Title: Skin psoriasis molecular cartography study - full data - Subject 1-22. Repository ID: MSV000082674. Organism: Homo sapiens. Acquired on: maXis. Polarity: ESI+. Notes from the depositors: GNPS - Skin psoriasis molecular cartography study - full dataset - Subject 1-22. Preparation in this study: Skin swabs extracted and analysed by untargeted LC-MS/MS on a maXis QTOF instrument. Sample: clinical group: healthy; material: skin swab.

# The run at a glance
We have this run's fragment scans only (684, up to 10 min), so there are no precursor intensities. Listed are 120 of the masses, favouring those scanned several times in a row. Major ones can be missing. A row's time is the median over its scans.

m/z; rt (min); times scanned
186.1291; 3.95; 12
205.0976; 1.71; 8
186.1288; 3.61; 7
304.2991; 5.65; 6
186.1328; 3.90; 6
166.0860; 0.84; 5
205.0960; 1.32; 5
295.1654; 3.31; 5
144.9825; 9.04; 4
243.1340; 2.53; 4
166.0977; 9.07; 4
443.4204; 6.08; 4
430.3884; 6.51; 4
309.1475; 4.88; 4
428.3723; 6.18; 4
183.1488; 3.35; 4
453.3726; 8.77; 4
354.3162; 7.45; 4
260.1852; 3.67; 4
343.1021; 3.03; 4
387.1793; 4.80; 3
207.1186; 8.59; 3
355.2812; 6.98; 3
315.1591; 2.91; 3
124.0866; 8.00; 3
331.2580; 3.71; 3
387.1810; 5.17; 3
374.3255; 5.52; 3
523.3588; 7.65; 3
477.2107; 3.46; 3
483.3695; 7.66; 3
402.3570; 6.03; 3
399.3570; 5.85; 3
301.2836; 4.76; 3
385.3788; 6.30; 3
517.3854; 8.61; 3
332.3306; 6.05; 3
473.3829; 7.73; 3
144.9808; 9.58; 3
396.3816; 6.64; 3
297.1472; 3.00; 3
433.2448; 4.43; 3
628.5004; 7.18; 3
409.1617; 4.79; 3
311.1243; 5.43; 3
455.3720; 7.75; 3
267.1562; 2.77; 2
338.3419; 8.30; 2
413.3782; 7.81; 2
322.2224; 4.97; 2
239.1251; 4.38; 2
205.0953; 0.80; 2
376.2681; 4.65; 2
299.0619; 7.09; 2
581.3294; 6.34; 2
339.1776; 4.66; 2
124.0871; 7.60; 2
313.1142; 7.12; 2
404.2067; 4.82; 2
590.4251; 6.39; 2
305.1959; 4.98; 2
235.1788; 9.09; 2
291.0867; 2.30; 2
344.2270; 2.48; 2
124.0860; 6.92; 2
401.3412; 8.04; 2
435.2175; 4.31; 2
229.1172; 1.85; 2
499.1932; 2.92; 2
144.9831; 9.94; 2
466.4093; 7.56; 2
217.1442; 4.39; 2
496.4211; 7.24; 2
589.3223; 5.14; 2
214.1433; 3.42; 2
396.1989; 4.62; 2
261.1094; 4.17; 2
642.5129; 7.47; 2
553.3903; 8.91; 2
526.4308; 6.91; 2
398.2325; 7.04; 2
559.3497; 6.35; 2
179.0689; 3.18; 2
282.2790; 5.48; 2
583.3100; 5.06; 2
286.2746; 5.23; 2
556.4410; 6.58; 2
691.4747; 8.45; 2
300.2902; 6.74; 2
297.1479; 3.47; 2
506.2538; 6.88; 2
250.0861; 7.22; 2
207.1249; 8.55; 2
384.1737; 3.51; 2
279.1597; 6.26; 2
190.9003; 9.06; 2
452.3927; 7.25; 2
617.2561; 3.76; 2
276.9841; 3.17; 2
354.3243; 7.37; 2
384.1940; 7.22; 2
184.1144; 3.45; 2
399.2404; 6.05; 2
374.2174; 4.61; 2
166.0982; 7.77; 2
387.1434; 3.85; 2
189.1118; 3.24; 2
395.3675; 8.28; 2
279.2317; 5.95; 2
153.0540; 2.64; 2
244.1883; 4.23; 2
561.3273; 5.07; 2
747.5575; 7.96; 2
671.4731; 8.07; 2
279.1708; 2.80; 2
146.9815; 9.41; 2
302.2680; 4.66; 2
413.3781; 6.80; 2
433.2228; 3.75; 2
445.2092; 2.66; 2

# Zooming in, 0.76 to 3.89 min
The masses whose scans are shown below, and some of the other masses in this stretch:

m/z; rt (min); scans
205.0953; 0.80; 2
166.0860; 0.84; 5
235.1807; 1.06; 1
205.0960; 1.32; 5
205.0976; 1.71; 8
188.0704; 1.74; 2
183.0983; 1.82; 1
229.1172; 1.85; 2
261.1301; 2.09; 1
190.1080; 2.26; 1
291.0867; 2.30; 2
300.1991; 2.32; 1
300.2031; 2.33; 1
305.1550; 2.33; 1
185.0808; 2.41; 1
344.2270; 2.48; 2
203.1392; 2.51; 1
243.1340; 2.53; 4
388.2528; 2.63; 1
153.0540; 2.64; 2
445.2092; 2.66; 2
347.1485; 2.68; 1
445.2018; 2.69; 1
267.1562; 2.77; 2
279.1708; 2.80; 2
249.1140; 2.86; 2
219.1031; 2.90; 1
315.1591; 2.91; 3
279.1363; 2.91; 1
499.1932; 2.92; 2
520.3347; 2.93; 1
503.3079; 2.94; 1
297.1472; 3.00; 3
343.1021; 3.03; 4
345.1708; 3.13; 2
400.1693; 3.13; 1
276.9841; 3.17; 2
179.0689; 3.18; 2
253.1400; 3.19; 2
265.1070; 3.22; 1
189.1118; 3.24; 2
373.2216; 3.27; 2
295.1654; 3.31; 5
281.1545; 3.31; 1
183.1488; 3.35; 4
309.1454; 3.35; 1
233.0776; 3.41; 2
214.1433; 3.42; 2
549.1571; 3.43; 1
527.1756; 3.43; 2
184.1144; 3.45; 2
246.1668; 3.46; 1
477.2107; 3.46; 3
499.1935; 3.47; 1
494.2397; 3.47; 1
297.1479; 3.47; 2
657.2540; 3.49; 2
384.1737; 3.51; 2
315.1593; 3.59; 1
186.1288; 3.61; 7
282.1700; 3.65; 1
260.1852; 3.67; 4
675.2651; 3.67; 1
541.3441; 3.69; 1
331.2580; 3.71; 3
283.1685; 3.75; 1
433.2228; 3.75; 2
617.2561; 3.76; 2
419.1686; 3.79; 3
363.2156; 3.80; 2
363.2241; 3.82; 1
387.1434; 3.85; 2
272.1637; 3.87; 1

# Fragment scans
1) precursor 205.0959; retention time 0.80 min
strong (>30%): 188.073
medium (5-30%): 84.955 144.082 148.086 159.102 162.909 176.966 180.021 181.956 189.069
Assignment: Best ion formula, uncertain: C11H13N2O2+. A better scan would help confirm this.

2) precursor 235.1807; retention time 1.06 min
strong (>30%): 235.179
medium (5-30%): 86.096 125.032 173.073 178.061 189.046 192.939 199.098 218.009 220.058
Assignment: Best ion formula, uncertain: C14H23N2O+.

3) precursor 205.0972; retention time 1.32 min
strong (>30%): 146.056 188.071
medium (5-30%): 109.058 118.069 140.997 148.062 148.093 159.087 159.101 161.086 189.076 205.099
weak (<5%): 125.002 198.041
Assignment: Likely formula C11H12N2O2 ([M+H]+, ion C11H13N2O2+). A better scan would help confirm this. (p = 0.92).
Structure candidates for C11H12N2O2 [M+H]+, most likely first:
- Tryptophan, NC(Cc1c[nH]c2ccccc12)C(=O)O, p=0.37
- 2-(1H-indol-3-ylmethylamino)acetic acid, O=C(O)CNCc1c[nH]c2ccccc12, p=0.18
- something else, p=0.45
Annotated peaks:
- 188.071 C11H10NO2+ (loss of NH3)
- 205.099 precursor

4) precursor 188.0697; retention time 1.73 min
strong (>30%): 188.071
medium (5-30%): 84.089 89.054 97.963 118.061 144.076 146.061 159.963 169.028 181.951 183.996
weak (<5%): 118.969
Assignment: Composition C11H10NO2+; not identified further.

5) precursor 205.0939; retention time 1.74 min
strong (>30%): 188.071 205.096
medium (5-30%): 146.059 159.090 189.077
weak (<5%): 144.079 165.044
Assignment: Best ion formula, uncertain: C9H14N2NaO2+. This ion alone may not settle the call.

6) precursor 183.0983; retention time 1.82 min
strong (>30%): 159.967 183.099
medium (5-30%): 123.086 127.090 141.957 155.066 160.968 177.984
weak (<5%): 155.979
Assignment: Best ion formula, uncertain: C6H11N6O+. A better scan would help confirm this.

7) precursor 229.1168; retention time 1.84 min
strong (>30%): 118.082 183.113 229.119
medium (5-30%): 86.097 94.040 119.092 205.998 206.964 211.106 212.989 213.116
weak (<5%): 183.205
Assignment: Likely formula C10H16N2O4 ([M+H]+, ion C10H17N2O4+). (p = 0.85). Class: Carboxylic acids and derivatives. A better scan would help confirm this.
Structure candidates for C10H16N2O4 [M+H]+, most likely first:
- Pyroglutamylvaline, CC(C)C(NC(=O)C1CCC(=O)N1)C(=O)O, p=0.28
- 3-(3,6-dioxo-5-propan-2-ylpiperazin-2-yl)propanoic acid, CC(C)C1NC(=O)C(CCC(=O)O)NC1=O, p=0.10
- something else, p=0.62
Annotated peaks:
- 86.097 C5H12N+ (loss of C5H5NO4)
- 183.113 C9H15N2O2+ (loss of CH2O2)
- 211.106 C10H15N2O3+ (loss of H2O)
- 229.119 precursor

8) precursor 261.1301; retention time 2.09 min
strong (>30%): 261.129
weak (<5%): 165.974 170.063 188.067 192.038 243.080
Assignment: Best ion formula, uncertain: C10H22NaO6+. This ion alone may not settle the call.

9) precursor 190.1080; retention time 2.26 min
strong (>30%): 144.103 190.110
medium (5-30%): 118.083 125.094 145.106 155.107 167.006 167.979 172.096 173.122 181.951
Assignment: Composition C8H16NO4+; not identified further. A better scan would help confirm this.

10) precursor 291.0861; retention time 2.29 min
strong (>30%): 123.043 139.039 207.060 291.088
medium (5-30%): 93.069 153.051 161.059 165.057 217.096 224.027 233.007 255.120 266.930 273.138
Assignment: [M+H]+ of C15H14O6; a weak lead is epicatechin, Oc1cc(O)c2c(c1)OC(c1ccc(O)c(O)c1)C(O)C2 or something close to it. (p = 0.55). Class: Flavonoids.
Structure candidates for C15H14O6 [M+H]+, most likely first:
- epicatechin, Oc1cc(O)c2c(c1)OC(c1ccc(O)c(O)c1)C(O)C2, p=0.25
- 2-(2,3-dihydroxyphenyl)-3,4-dihydro-2H-chromene-3,5,7-triol, Oc1cc(O)c2c(c1)OC(c1cccc(O)c1O)C(O)C2, p=0.07
- something else, p=0.68
Annotated peaks:
- 93.069 C7H9+ (loss of C8H6O6)
- 123.043 C7H7O2+ (loss of C8H8O4)
- 139.039 C7H7O3+ (loss of C8H8O3)
- 161.059 C10H9O2+ (loss of C5H6O4)
- 291.088 precursor

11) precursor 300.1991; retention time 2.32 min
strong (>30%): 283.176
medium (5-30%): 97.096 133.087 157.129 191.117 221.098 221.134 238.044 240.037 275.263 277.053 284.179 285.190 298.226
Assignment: Best ion formula, uncertain: C12H30NO7+. A better scan would help confirm this. Some main peaks are unassigned, so the spectrum may be mixed.

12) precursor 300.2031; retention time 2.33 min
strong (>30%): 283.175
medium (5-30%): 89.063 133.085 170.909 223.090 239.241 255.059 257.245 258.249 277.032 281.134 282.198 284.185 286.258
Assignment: [M+NH4]+ of C12H26O7, probably Hexaethylene glycol, OCCOCCOCCOCCOCCOCCO. A better scan would help confirm this. (p = 0.81).
Structure candidates for C12H26O7 [M+NH4]+, most likely first:
- Hexaethylene glycol, OCCOCCOCCOCCOCCOCCO, p=0.81
- something else, p=0.19
Annotated peaks:
- 133.085 C6H13O3+ from *CCOCCOCCO
- 283.175 C12H27O7+ (loss of NH3)

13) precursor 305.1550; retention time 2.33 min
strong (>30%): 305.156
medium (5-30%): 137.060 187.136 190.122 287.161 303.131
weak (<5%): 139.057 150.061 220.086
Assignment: Best ion formula, uncertain: C12H26NaO7+. This ion alone may not settle the call.

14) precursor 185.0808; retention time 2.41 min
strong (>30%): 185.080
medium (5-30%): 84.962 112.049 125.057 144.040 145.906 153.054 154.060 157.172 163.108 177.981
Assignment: Likely formula C9H12O4 ([M+H]+, ion C9H13O4+).

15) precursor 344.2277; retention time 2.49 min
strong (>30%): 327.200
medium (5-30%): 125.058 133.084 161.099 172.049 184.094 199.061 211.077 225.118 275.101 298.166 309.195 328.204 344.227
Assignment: heptaethylene glycol, OCCOCCOCCOCCOCCOCCOCCO; C14H30O8, [M+NH4]+. No standard was run. (p = 0.91). Class: Organooxygen compounds. A better scan would help confirm this.
Structure candidates for C14H30O8 [M+NH4]+, most likely first:
- heptaethylene glycol, OCCOCCOCCOCCOCCOCCOCCO, p=0.91
- something else, p=0.09
Annotated peaks:
- 125.058 C7H9O2+
- 327.200 C14H31O8+ (loss of NH3)
- 344.227 precursor

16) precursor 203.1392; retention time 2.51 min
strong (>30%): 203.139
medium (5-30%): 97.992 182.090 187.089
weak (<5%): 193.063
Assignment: Best ion formula, uncertain: C9H19N2O3+.

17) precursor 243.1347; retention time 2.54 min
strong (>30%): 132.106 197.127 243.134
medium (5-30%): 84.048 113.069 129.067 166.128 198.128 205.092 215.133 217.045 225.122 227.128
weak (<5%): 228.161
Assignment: Likely formula C11H18N2O4 ([M+H]+, ion C11H19N2O4+). (p = 0.83). Class: Carboxylic acids and derivatives. A better scan would help confirm this.
Structure candidates for C11H18N2O4 [M+H]+, most likely first:
- Pyroglutamylleucine, CC(C)CC(NC(=O)C1CCC(=O)N1)C(=O)O, p=0.35
- PyroglutamylIsoleucine, CCC(C)C(NC(=O)C1CCC(=O)N1)C(=O)O, p=0.09
- 2-[(5-oxopyrrolidine-2-carbonyl)amino]hexanoic acid, CCCCC(NC(=O)C1CCC(=O)N1)C(=O)O, p=0.04
- something else, p=0.52
Annotated peaks:
- 129.067 C5H9N2O2+ (loss of C6H10O2)
- 197.127 C10H17N2O2+ (loss of CH2O2)
- 225.122 C11H17N2O3+ (loss of H2O)
- 243.134 precursor

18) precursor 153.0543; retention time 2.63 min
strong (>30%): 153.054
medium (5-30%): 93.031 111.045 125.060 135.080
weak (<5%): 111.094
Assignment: [M+H]+ of C8H8O3; a weak lead is Vanillin, COc1cc(C=O)ccc1O or something close to it. (p = 0.53).
Structure candidates for C8H8O3 [M+H]+, most likely first:
- Vanillin, COc1cc(C=O)ccc1O, p=0.49
- 3-methyl-8-oxabicyclo[3.2.1]oct-6-ene-2,4-dione, CC1C(=O)C2C=CC(O2)C1=O, p=0.04
- 3-Methylsalicylic acid, Cc1cccc(C(=O)O)c1O, p=0.03
- something else, p=0.44
Annotated peaks:
- 111.045 C6H7O2+ (loss of C2H2O)
- 125.060 C7H9O2+ (loss of CO)
- 153.054 precursor

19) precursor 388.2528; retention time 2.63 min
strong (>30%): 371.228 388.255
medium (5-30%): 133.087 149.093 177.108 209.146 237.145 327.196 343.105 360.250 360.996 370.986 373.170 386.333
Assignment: Composition C16H38NO9+; not identified further. A better scan would help confirm this.

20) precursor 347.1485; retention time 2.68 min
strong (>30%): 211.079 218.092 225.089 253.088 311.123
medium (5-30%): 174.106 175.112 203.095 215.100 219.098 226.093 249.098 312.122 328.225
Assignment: Best ion formula, uncertain: C19H23O6+. A better scan would help confirm this. Some main peaks are unassigned, so the spectrum may be mixed.

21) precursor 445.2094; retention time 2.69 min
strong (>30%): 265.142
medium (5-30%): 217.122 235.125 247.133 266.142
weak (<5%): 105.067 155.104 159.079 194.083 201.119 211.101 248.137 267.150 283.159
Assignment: Likely formula C21H32O10 ([M+H]+, ion C21H33O10+). A better scan would help confirm this. (p = 0.85).
Structure candidates for C21H32O10 [M+H]+, most likely first:
- dihydrophaseic acid 4-O-glucoside, CC(C=CC1(O)C2(C)COC1(C)CC(OC1OC(CO)C(O)C(O)C1O)C2)=CC(=O)O, p=0.29
- something else, p=0.71
Annotated peaks:
- 217.122 C14H17O2+
- 247.133 C15H19O3+ (loss of C6H14O7)
- 265.142 C15H21O4+ (loss of C6H12O6)

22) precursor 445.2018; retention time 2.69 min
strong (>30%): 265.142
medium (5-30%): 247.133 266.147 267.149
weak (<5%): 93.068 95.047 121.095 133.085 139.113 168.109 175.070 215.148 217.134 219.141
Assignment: No formula scored well. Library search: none.

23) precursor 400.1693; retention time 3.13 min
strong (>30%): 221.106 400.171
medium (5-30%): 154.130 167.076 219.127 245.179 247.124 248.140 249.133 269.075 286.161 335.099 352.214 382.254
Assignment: Quetiapine Sulfoxide, [O-][S+]1c2ccccc2N=C(N2CCN(CCOCCO)CC2)c2ccccc21; C21H25N3O3S, [M+H]+. No standard was run. (p = 0.96). Class: Benzothiazepines.
Structure candidates for C21H25N3O3S [M+H]+, most likely first:
- Quetiapine Sulfoxide, [O-][S+]1c2ccccc2N=C(N2CCN(CCOCCO)CC2)c2ccccc21, p=0.96
- something else, p=0.04
Annotated peaks:
- 167.076 C9H13NS+•
- 221.106 C15H13N2+ (loss of C6H13NO3S)
- 247.124 C17H15N2+ (loss of C4H11NO3S)
- 269.075 C15H13N2OS+ (loss of C6H13NO2)
- 286.161 C18H24NS+ (loss of C3H2N2O3)
- 335.099 C20H17NO2S+•
- 400.171 precursor

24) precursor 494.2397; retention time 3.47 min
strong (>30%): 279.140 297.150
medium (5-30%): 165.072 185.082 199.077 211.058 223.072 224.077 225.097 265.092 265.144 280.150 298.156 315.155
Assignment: [M+NH4]+ of C25H32O9; probably O=C(CCc1ccc(O)cc1)CC(CCc1ccc(O)cc1)OC1OC(CO)C(O)C(O)C1O or a near isomer. A better scan would help confirm this. (p = 0.74).
Structure candidates for C25H32O9 [M+NH4]+, most likely first:
- O=C(CCc1ccc(O)cc1)CC(CCc1ccc(O)cc1)OC1OC(CO)C(O)C(O)C1O, p=0.47
- something else, p=0.53
Annotated peaks:
- 185.082 C9H13O4+
- 224.077 C7H14NO7+
- 225.097 C8H17O7+
- 265.092 C10H17O8+
- 265.144 C15H21O4+
- 297.150 C19H21O3+ (loss of C6H15NO6)
- 298.156 C19H22O3+•

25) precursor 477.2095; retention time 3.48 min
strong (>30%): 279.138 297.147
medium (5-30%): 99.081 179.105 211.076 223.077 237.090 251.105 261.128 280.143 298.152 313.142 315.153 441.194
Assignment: Elutes with scan 24, and the two masses fit one molecule, C25H32O9, as [M+NH4]+ there and [M+H]+ here. So this ion is probably C25H33O9+.
Annotated peaks:
- 99.081 C6H11O+
- 179.105 C11H15O2+
- 211.076 C14H11O2+
- 223.077 C15H11O2+
- 237.090 C16H13O2+
- 251.105 C17H15O2+
- 261.128 C19H17O+
- 279.138 C19H19O2+ (loss of C6H14O7)
- 297.147 C19H21O3+ (loss of C6H12O6)
- 313.142 C19H21O4+ (loss of C6H12O5)
- 441.194 C25H29O7+ (loss of 2 H2O)

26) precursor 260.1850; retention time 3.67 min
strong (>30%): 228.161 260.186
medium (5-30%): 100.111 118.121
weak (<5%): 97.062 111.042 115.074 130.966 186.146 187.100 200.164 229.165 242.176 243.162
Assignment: Composition C13H26NO4+; not identified further. (p = 1.00). Class: Fatty Acyls.
Annotated peaks:
- 100.111 C6H14N+ (loss of C7H12O4)
- 115.074 C6H11O2+ (loss of C7H15NO2)
- 118.121 C6H16NO+ (loss of C7H10O3)
- 200.164 C11H22NO2+ (loss of C2H4O2)
- 228.161 C12H22NO3+ (loss of CH4O)
- 242.176 C13H24NO3+ (loss of H2O)
- 260.186 precursor

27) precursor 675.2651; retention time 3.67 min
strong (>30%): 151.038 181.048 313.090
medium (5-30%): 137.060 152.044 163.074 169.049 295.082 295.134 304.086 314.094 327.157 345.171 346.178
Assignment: Likely formula C34H42O14 ([M+H]+, ion C34H43O14+). (p = 0.94). Class: Lignan glycosides.
Structure candidates for C34H42O14 [M+H]+, most likely first:
- COc1cc(CC(CO)C(CO)Cc2ccc(OC3OC(COC(=O)c4ccc(O)c(OC)c4)C(O)C(O)C3O)c(OC)c2)ccc1O, p=0.44
- something else, p=0.56
Annotated peaks:
- 137.060 C8H9O2+
- 151.038 C8H7O3+
- 169.049 C8H9O4+
- 295.082 C14H15O7+
- 295.134 C19H19O3+
- 313.090 C14H17O8+
- 327.157 C20H23O4+
- 345.171 C20H25O5+
- 346.178 C20H26O5+•

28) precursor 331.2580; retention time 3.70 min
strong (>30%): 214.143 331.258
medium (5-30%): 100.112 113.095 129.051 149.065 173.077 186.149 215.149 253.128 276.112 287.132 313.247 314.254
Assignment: Precursor loses H2O to 313.247. Formula candidates: C17H35N2O4+ 0.89. The first would be C17H34N2O4 as [M+H]+. Under C17H35N2O4+: fragments: 313.247 C17H33N2O3+, 214.143 C11H20NO3+, 186.149 C10H20NO2+, 113.095 C7H13O+, 100.112 C6H14N+. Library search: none.

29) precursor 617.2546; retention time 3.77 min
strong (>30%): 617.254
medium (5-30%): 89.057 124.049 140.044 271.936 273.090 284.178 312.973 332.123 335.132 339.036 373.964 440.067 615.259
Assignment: Best ion formula, uncertain: C30H42NaO12+. A better scan would help confirm this. (p = 0.75).
Annotated peaks:
- 284.178 C19H24O2+•
- 339.036 C14H11O10+
- 617.254 precursor

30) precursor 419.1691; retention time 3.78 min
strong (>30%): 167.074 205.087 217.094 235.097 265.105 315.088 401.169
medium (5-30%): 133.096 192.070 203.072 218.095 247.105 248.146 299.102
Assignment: Composition C22H27O8+; not identified further. A better scan would help confirm this. Some main peaks are unassigned, so the spectrum may be mixed.

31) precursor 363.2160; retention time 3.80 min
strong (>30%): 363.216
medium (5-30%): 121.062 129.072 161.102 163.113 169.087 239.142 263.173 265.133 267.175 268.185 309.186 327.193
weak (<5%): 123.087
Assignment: Best ion formula, uncertain: C21H31O5+.

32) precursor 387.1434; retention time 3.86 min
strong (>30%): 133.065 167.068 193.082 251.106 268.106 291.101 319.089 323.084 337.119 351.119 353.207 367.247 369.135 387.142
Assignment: Best ion formula, uncertain: C21H23O7+. Some main peaks are unassigned, so the spectrum may be mixed.

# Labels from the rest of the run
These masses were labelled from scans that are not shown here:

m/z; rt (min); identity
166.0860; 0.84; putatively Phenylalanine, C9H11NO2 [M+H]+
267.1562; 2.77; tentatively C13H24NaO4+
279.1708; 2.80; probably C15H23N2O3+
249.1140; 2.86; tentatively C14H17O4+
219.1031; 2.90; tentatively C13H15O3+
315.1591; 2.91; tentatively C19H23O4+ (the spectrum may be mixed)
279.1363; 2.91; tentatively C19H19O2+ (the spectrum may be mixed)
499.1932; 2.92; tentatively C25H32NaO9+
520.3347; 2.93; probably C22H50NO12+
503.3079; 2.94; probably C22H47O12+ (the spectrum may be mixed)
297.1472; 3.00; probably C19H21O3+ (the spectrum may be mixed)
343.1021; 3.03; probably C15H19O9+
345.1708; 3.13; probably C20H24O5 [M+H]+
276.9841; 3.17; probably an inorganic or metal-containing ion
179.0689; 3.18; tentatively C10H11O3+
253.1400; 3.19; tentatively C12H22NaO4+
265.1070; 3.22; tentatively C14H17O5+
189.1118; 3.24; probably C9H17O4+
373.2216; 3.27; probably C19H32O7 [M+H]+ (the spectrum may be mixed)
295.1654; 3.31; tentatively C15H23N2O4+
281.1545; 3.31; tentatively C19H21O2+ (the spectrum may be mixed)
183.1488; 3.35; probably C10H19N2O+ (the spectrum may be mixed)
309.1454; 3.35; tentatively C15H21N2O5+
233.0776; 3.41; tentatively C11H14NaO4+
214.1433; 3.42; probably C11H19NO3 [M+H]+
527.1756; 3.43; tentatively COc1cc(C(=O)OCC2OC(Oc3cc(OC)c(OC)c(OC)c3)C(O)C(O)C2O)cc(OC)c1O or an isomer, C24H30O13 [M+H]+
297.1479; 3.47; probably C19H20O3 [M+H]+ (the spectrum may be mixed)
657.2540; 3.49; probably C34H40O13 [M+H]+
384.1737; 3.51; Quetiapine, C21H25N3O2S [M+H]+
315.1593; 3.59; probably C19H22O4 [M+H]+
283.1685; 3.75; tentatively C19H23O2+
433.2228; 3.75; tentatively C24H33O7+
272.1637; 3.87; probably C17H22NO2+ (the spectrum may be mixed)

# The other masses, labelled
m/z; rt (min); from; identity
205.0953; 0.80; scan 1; tentatively C11H13N2O2+
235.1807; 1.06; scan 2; tentatively C14H23N2O+
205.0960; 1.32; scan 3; probably C11H12N2O2 [M+H]+
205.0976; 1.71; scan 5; tentatively C9H14N2NaO2+
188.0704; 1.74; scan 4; probably C11H10NO2+
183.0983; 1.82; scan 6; tentatively C6H11N6O+
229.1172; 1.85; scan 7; probably C10H16N2O4 [M+H]+
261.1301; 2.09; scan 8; tentatively C10H22NaO6+
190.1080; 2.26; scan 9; probably C8H16NO4+
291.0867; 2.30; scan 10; tentatively epicatechin or an isomer, C15H14O6 [M+H]+
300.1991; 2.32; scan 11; tentatively C12H30NO7+ (the spectrum may be mixed)
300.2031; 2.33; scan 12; likely Hexaethylene glycol, C12H26O7 [M+NH4]+, usually a lab contaminant
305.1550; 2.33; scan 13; tentatively C12H26NaO7+
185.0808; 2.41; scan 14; probably C9H12O4 [M+H]+
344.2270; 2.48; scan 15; likely heptaethylene glycol, C14H30O8 [M+NH4]+, usually a lab contaminant
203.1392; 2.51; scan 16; tentatively C9H19N2O3+
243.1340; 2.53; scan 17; probably C11H18N2O4 [M+H]+
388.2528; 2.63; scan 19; probably C16H38NO9+
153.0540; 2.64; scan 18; tentatively Vanillin or an isomer, C8H8O3 [M+H]+
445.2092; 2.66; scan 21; probably C21H32O10 [M+H]+
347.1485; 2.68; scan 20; tentatively C19H23O6+ (the spectrum may be mixed)
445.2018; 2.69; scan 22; unlabelled
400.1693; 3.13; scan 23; Quetiapine Sulfoxide, C21H25N3O3S [M+H]+
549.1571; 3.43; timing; probably [M+Na]+ of the molecule that gives 527.1756 (C24H30O13)
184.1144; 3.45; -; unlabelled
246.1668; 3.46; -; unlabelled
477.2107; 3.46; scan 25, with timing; probably [M+H]+ of the molecule that gives 494.2397 (C25H32O9)
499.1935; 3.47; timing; probably [M+Na]+ of the molecule that gives 494.2397 (C25H32O9)
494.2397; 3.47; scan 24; likely O=C(CCc1ccc(O)cc1)CC(CCc1ccc(O)cc1)OC1OC(CO)C(O)C(O)C1O or an isomer, C25H32O9 [M+NH4]+
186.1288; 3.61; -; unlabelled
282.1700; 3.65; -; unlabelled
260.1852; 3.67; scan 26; C13H26NO4+
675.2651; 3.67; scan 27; probably C34H42O14 [M+H]+
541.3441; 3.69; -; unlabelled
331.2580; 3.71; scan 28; unlabelled
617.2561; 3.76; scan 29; tentatively C30H42NaO12+
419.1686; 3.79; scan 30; probably C22H27O8+ (the spectrum may be mixed)
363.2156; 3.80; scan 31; tentatively C21H31O5+
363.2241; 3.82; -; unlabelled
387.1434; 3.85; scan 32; tentatively C21H23O7+ (the spectrum may be mixed)

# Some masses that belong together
- At 3.43 min, 2 masses probably come from one molecule, tentatively COc1cc(C(=O)OCC2OC(Oc3cc(OC)c(OC)c(OC)c3)C(O)C(O)C2O)cc(OC)c1O or an isomer (C24H30O13): 527.1756 [M+H]+ and 549.1571 [M+Na]+.
- At 3.47 min, 3 masses probably come from one molecule, likely O=C(CCc1ccc(O)cc1)CC(CCc1ccc(O)cc1)OC1OC(CO)C(O)C(O)C1O or an isomer (C25H32O9): 494.2397 [M+NH4]+, 477.2107 [M+H]+ and 499.1935 [M+Na]+.